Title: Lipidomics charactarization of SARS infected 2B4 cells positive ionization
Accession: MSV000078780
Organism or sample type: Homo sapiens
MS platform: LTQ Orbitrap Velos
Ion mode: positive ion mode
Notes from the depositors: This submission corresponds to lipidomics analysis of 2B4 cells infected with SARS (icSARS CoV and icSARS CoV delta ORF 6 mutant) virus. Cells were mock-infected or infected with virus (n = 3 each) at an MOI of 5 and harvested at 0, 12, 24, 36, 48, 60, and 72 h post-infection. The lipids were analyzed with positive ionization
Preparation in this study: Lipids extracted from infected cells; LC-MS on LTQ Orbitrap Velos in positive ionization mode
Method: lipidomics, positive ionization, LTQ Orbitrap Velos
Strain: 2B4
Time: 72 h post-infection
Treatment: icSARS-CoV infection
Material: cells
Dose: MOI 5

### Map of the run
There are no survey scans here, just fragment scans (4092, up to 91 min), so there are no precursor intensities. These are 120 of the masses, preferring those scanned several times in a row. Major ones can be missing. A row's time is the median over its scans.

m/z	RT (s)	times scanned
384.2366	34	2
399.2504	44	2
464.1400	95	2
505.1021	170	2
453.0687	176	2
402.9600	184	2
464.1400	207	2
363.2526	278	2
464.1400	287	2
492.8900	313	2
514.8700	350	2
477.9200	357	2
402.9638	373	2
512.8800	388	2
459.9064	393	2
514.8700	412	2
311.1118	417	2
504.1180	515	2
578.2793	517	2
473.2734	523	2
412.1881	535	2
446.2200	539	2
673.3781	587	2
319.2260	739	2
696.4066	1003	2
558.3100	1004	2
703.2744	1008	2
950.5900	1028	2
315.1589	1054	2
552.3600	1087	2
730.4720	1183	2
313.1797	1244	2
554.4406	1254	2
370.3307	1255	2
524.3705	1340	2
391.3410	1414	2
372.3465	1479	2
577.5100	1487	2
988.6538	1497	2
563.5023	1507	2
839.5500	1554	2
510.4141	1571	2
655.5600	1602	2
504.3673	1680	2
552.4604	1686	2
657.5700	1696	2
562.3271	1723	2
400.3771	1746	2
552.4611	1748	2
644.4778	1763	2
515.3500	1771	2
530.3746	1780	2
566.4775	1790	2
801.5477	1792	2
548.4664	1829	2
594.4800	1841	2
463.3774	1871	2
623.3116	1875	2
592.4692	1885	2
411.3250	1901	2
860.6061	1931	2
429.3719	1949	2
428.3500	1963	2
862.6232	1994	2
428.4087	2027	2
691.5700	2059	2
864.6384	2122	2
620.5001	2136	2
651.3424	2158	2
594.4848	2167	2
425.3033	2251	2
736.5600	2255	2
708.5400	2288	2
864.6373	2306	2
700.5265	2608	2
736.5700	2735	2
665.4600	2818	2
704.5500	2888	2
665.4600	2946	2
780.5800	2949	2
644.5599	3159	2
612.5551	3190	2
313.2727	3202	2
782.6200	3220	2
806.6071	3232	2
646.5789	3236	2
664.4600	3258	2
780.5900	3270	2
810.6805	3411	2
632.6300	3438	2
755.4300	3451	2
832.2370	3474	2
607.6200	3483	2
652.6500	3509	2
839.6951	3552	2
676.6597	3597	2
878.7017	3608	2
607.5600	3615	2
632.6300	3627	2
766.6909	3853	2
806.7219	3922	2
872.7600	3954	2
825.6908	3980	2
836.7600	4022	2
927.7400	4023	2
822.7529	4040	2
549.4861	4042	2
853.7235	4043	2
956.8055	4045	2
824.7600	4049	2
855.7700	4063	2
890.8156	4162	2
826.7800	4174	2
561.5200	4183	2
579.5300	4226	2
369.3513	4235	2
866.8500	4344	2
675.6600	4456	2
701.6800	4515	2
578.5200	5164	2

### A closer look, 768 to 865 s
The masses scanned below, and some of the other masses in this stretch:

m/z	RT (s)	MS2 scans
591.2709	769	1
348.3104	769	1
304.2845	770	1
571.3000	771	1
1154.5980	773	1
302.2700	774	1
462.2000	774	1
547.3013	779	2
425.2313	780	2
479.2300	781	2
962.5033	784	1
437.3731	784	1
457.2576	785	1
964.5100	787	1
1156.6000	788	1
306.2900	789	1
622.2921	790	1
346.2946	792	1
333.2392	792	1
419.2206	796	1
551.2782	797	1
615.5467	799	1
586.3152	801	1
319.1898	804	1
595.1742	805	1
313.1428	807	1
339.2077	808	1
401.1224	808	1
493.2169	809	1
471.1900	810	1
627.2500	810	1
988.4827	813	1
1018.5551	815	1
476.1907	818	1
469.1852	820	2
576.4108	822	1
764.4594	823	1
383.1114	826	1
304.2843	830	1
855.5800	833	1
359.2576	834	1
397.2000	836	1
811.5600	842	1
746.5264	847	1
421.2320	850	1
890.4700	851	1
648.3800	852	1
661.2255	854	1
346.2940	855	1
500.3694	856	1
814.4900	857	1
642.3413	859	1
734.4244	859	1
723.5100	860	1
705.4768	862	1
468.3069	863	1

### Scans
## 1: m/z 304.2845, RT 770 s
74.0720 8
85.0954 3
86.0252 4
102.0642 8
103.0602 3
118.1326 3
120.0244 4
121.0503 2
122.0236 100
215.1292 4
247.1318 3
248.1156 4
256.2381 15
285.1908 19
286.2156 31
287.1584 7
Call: Tentative composition C17H38NO3+.

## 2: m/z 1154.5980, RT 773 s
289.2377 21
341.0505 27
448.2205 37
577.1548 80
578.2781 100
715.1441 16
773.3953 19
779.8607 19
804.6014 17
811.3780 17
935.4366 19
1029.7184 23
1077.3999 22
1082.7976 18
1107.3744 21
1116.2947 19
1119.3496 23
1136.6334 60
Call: Tentative composition C72H84NO12+. Another ion of the same compound would help confirm this. Some main peaks are unassigned, so the spectrum may be mixed.

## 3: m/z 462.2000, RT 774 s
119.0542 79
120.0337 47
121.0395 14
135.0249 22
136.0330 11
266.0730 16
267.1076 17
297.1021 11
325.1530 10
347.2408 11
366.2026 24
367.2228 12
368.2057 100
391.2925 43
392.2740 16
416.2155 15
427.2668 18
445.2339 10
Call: Tentative composition C26H28N3O5+. A better scan would help confirm this. Some main peaks are unassigned, so the spectrum may be mixed.

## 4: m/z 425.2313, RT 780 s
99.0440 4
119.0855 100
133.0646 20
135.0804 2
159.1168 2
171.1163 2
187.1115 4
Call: Level 4: C26H33O5+.
Fragment ions:
119.0855: C9H11+
133.0646: C9H9O+
187.1115: C13H15O+

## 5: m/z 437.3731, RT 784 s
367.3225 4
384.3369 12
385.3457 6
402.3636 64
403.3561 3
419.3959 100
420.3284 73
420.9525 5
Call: Tentative composition C26H49N2O3+. A better scan would help confirm this. Some main peaks are unassigned, so the spectrum may be mixed.

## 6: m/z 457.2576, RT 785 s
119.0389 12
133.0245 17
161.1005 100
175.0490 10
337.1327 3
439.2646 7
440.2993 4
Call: Tentative composition C27H37O6+. A better scan would help confirm this. Some main peaks are unassigned, so the spectrum may be mixed.

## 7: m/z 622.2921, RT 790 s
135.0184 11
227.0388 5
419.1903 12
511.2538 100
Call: Composition C36H45ClNO6+; not identified further. A better scan would help confirm this. Some main peaks are unassigned, so the spectrum may be mixed.

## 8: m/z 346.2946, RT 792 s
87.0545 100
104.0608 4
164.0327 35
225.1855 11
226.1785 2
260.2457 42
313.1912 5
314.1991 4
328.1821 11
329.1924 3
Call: Composition C19H40NO4+; not identified further. A better scan would help confirm this. Some main peaks are unassigned, so the spectrum may be mixed.

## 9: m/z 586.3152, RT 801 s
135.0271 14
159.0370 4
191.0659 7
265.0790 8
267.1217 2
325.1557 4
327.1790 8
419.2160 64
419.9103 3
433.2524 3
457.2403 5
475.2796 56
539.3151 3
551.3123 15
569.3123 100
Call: Composition C36H44NO6+; not identified further. A better scan would help confirm this.

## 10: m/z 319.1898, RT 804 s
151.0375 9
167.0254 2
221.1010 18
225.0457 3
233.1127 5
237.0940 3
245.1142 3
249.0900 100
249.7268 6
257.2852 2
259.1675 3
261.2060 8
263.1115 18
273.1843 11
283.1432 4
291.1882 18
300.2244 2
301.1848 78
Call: Tentative composition C19H27O4+. Some main peaks are unassigned, so the spectrum may be mixed.

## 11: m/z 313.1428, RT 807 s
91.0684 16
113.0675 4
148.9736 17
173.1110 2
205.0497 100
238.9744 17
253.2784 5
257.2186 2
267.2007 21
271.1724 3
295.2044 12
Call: Tentative composition C19H21O4+. Confidence 0.83.
Fragment ions:
205.0497: C11H9O4+

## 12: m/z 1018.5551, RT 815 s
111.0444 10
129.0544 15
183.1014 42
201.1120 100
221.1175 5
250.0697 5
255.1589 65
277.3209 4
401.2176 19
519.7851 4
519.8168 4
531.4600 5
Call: Likely formula C50H80O20 ([M+NH4]+, ion C50H84NO20+). Confidence 0.83.
Possible structures for C50H80O20 [M+NH4]+ (probability):
O=C1CCCCC(=O)OCCCCOC(=O)CCCCC(=O)OCCCCOC(=O)CCCCC(=O)OCCCCOC(=O)CCCCC(=O)OCCCCOC(=O)CCCCC(=O)OCCCCO1: 0.12
none of these: 0.88
Fragment ions:
111.0444: C6H7O2+
129.0544: C6H9O3+
183.1014: C10H15O3+
201.1120: C10H17O4+
221.1175: C13H17O3+
250.0697: C12H12NO5+
255.1589: C14H23O4+
401.2176: C20H33O8+

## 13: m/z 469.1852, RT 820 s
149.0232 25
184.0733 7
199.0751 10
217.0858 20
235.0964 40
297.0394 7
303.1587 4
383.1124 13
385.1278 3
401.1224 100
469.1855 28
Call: Tentative composition C26H29O8+. Confidence 0.76.
Fragment ions:
149.0232: C8H5O3+
199.0751: C13H11O2+
217.0858: C13H13O3+
235.0964: C13H15O4+
297.0394: C16H9O6+
383.1124: C21H19O7+
401.1224: C21H21O8+
469.1855: C26H29O8+ precursor

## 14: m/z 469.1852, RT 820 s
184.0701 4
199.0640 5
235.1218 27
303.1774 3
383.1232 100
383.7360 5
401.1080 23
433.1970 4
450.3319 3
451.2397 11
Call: Tentative composition C26H29O8+. A better scan would help confirm this. Some main peaks are unassigned, so the spectrum may be mixed.

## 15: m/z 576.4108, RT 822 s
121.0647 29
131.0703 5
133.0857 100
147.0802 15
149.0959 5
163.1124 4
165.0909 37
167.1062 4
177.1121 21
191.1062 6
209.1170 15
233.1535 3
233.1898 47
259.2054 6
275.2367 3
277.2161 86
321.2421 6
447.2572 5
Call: Tentatively Anapoe-X-114, CC(C)(C)CC(C)(C)c1ccc(OCCOCCOCCOCCOCCOCCOCCOCCO)cc1 (C30H54O9, [M+NH4]+). Confidence 0.61. Likely class: Benzene and substituted derivatives.
Possible structures for C30H54O9 [M+NH4]+ (probability):
Anapoe-X-114, CC(C)(C)CC(C)(C)c1ccc(OCCOCCOCCOCCOCCOCCOCCOCCO)cc1: 0.61
none of these: 0.39
Fragment ions:
121.0647: C8H9O+
131.0703: C6H11O3+
133.0857: C6H13O3+
147.0802: C10H11O+
149.0959: C10H13O+
163.1124: C11H15O+
165.0909: C10H13O2+
177.1121: C8H17O4+
191.1062: C12H15O2+
209.1170: C12H17O3+
233.1898: C16H25O+
259.2054: C18H27O+
277.2161: C18H29O2+
447.2572: C22H39O9+

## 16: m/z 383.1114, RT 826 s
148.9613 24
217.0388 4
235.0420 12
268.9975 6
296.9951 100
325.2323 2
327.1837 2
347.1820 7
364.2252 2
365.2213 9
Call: Tentative composition C21H19O7+. Another ion of the same compound would help confirm this. Some main peaks are unassigned, so the spectrum may be mixed.

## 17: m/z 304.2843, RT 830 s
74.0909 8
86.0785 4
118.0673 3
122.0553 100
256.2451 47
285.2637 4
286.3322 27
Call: Tentative composition C17H38NO3+. A better scan would help confirm this. Some main peaks are unassigned, so the spectrum may be mixed.

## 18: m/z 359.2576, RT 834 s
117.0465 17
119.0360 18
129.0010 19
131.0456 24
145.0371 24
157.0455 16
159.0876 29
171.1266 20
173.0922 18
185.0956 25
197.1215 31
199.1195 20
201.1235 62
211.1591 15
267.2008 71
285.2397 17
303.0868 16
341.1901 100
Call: Composition C23H35O3+; not identified further. A better scan would help confirm this. Some main peaks are unassigned, so the spectrum may be mixed.

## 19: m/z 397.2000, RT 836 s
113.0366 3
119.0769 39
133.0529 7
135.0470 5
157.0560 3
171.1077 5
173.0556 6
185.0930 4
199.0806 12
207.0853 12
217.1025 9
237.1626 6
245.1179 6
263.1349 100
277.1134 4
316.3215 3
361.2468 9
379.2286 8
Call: Composition C24H29O5+; not identified further. A better scan would help confirm this. Some main peaks are unassigned, so the spectrum may be mixed.

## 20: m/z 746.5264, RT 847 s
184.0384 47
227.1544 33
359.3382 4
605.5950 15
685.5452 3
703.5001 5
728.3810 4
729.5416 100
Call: Tentative composition C36H76NO14+. A better scan would help confirm this. Some main peaks are unassigned, so the spectrum may be mixed.

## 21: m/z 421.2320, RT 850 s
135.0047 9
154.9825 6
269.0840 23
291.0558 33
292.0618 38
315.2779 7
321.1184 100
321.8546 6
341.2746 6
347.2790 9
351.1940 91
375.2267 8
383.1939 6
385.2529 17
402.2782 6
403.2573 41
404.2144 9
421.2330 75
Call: Composition C18H39NaO7P+; not identified further. A better scan would help confirm this. Some main peaks are unassigned, so the spectrum may be mixed.

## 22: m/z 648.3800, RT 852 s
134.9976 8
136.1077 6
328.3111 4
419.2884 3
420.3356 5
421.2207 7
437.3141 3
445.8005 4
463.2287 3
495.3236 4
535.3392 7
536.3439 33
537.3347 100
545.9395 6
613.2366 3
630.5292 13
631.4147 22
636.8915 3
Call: Tentative composition C39H52NO7+. The selected precursor is its M+2 isotope peak. Confidence 0.55.

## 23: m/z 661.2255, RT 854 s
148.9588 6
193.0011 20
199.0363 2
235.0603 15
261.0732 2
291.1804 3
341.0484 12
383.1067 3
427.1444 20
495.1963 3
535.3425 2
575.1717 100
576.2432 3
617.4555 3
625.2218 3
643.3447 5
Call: Tentative composition C36H37O12+. A better scan would help confirm this. Confidence 0.70.
Possible structures for C36H36O12 [M+H]+ (probability):
CC1(C)COC(=O)c2ccccc2C(=O)OCCOC(=O)c2ccccc2C(=O)OCC(C)(C)COC(=O)c2ccccc2C(=O)OC1 (in silico): 0.10
none of these: 0.90
Fragment ions:
235.0603: C12H11O5+
575.1717: C35H27O8+

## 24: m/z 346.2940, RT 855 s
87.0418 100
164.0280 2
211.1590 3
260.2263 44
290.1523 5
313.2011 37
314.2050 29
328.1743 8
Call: Tentative composition C19H40NO4+. A better scan would help confirm this. Some main peaks are unassigned, so the spectrum may be mixed.

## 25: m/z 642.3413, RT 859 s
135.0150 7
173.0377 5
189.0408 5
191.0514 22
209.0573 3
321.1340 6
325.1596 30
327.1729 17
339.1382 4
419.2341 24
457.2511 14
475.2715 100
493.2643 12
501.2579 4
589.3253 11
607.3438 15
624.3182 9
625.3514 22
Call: Composition C39H48NO7+; not identified further. Confidence 0.95. Likely class: Benzene and substituted derivatives. A better scan would help confirm this.
Fragment ions:
321.1340: C17H21O6+
325.1596: C24H21O+
327.1729: C24H23O+
475.2715: C30H37NO4+•

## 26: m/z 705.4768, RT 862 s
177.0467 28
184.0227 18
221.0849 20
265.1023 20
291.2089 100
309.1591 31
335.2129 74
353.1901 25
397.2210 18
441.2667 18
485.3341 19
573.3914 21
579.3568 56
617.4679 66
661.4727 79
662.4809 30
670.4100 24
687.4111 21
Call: Tentative composition C37H69O12+. A better scan would help confirm this. Some main peaks are unassigned, so the spectrum may be mixed.

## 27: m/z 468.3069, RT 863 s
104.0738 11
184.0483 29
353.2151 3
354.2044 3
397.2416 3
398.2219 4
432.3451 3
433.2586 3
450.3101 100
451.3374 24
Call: Composition C22H47NO7P+; not identified further. A better scan would help confirm this. Some main peaks are unassigned, so the spectrum may be mixed.

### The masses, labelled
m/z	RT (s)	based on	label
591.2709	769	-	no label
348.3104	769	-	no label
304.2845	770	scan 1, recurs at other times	tentatively C17H38NO3+ (perhaps background, or a peak's tail)
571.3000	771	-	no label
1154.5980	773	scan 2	tentatively C72H84NO12+ (the spectrum may be mixed)
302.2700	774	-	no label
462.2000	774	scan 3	tentatively C26H28N3O5+ (the spectrum may be mixed)
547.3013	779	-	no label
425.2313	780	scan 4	C26H33O5+
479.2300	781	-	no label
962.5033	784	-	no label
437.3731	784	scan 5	tentatively C26H49N2O3+ (the spectrum may be mixed)
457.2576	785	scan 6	tentatively C27H37O6+ (the spectrum may be mixed)
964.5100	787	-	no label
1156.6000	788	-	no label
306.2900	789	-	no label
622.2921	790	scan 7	probably C36H45ClNO6+ (the spectrum may be mixed)
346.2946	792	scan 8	probably C19H40NO4+ (the spectrum may be mixed)
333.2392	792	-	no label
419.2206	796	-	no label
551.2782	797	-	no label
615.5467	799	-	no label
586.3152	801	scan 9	probably C36H44NO6+
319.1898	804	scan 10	tentatively C19H27O4+ (the spectrum may be mixed)
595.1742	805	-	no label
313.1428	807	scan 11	tentatively C19H21O4+
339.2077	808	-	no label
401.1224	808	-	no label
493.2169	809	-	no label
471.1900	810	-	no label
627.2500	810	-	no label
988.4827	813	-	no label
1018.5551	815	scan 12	probably C50H80O20 [M+NH4]+
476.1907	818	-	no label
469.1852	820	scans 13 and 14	tentatively C26H29O8+
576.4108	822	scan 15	tentatively Anapoe-X-114, C30H54O9 [M+NH4]+, usually a lab contaminant
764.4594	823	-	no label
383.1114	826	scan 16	tentatively C21H19O7+ (the spectrum may be mixed)
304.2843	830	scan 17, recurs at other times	tentatively C17H38NO3+ (the spectrum may be mixed) (perhaps background, or a peak's tail)
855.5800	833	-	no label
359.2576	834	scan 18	probably C23H35O3+ (the spectrum may be mixed)
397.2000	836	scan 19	probably C24H29O5+ (the spectrum may be mixed)
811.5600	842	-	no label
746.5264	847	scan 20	tentatively C36H76NO14+ (the spectrum may be mixed)
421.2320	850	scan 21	probably C18H39NaO7P+ (the spectrum may be mixed)
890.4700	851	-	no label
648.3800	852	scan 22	perhaps an isotope peak of C39H52NO7+
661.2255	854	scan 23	tentatively C36H37O12+
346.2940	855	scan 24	tentatively C19H40NO4+ (the spectrum may be mixed)
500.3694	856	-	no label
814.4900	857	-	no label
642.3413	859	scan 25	probably C39H48NO7+
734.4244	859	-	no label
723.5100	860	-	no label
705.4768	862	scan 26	tentatively C37H69O12+ (the spectrum may be mixed)
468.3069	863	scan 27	probably C22H47NO7P+ (the spectrum may be mixed)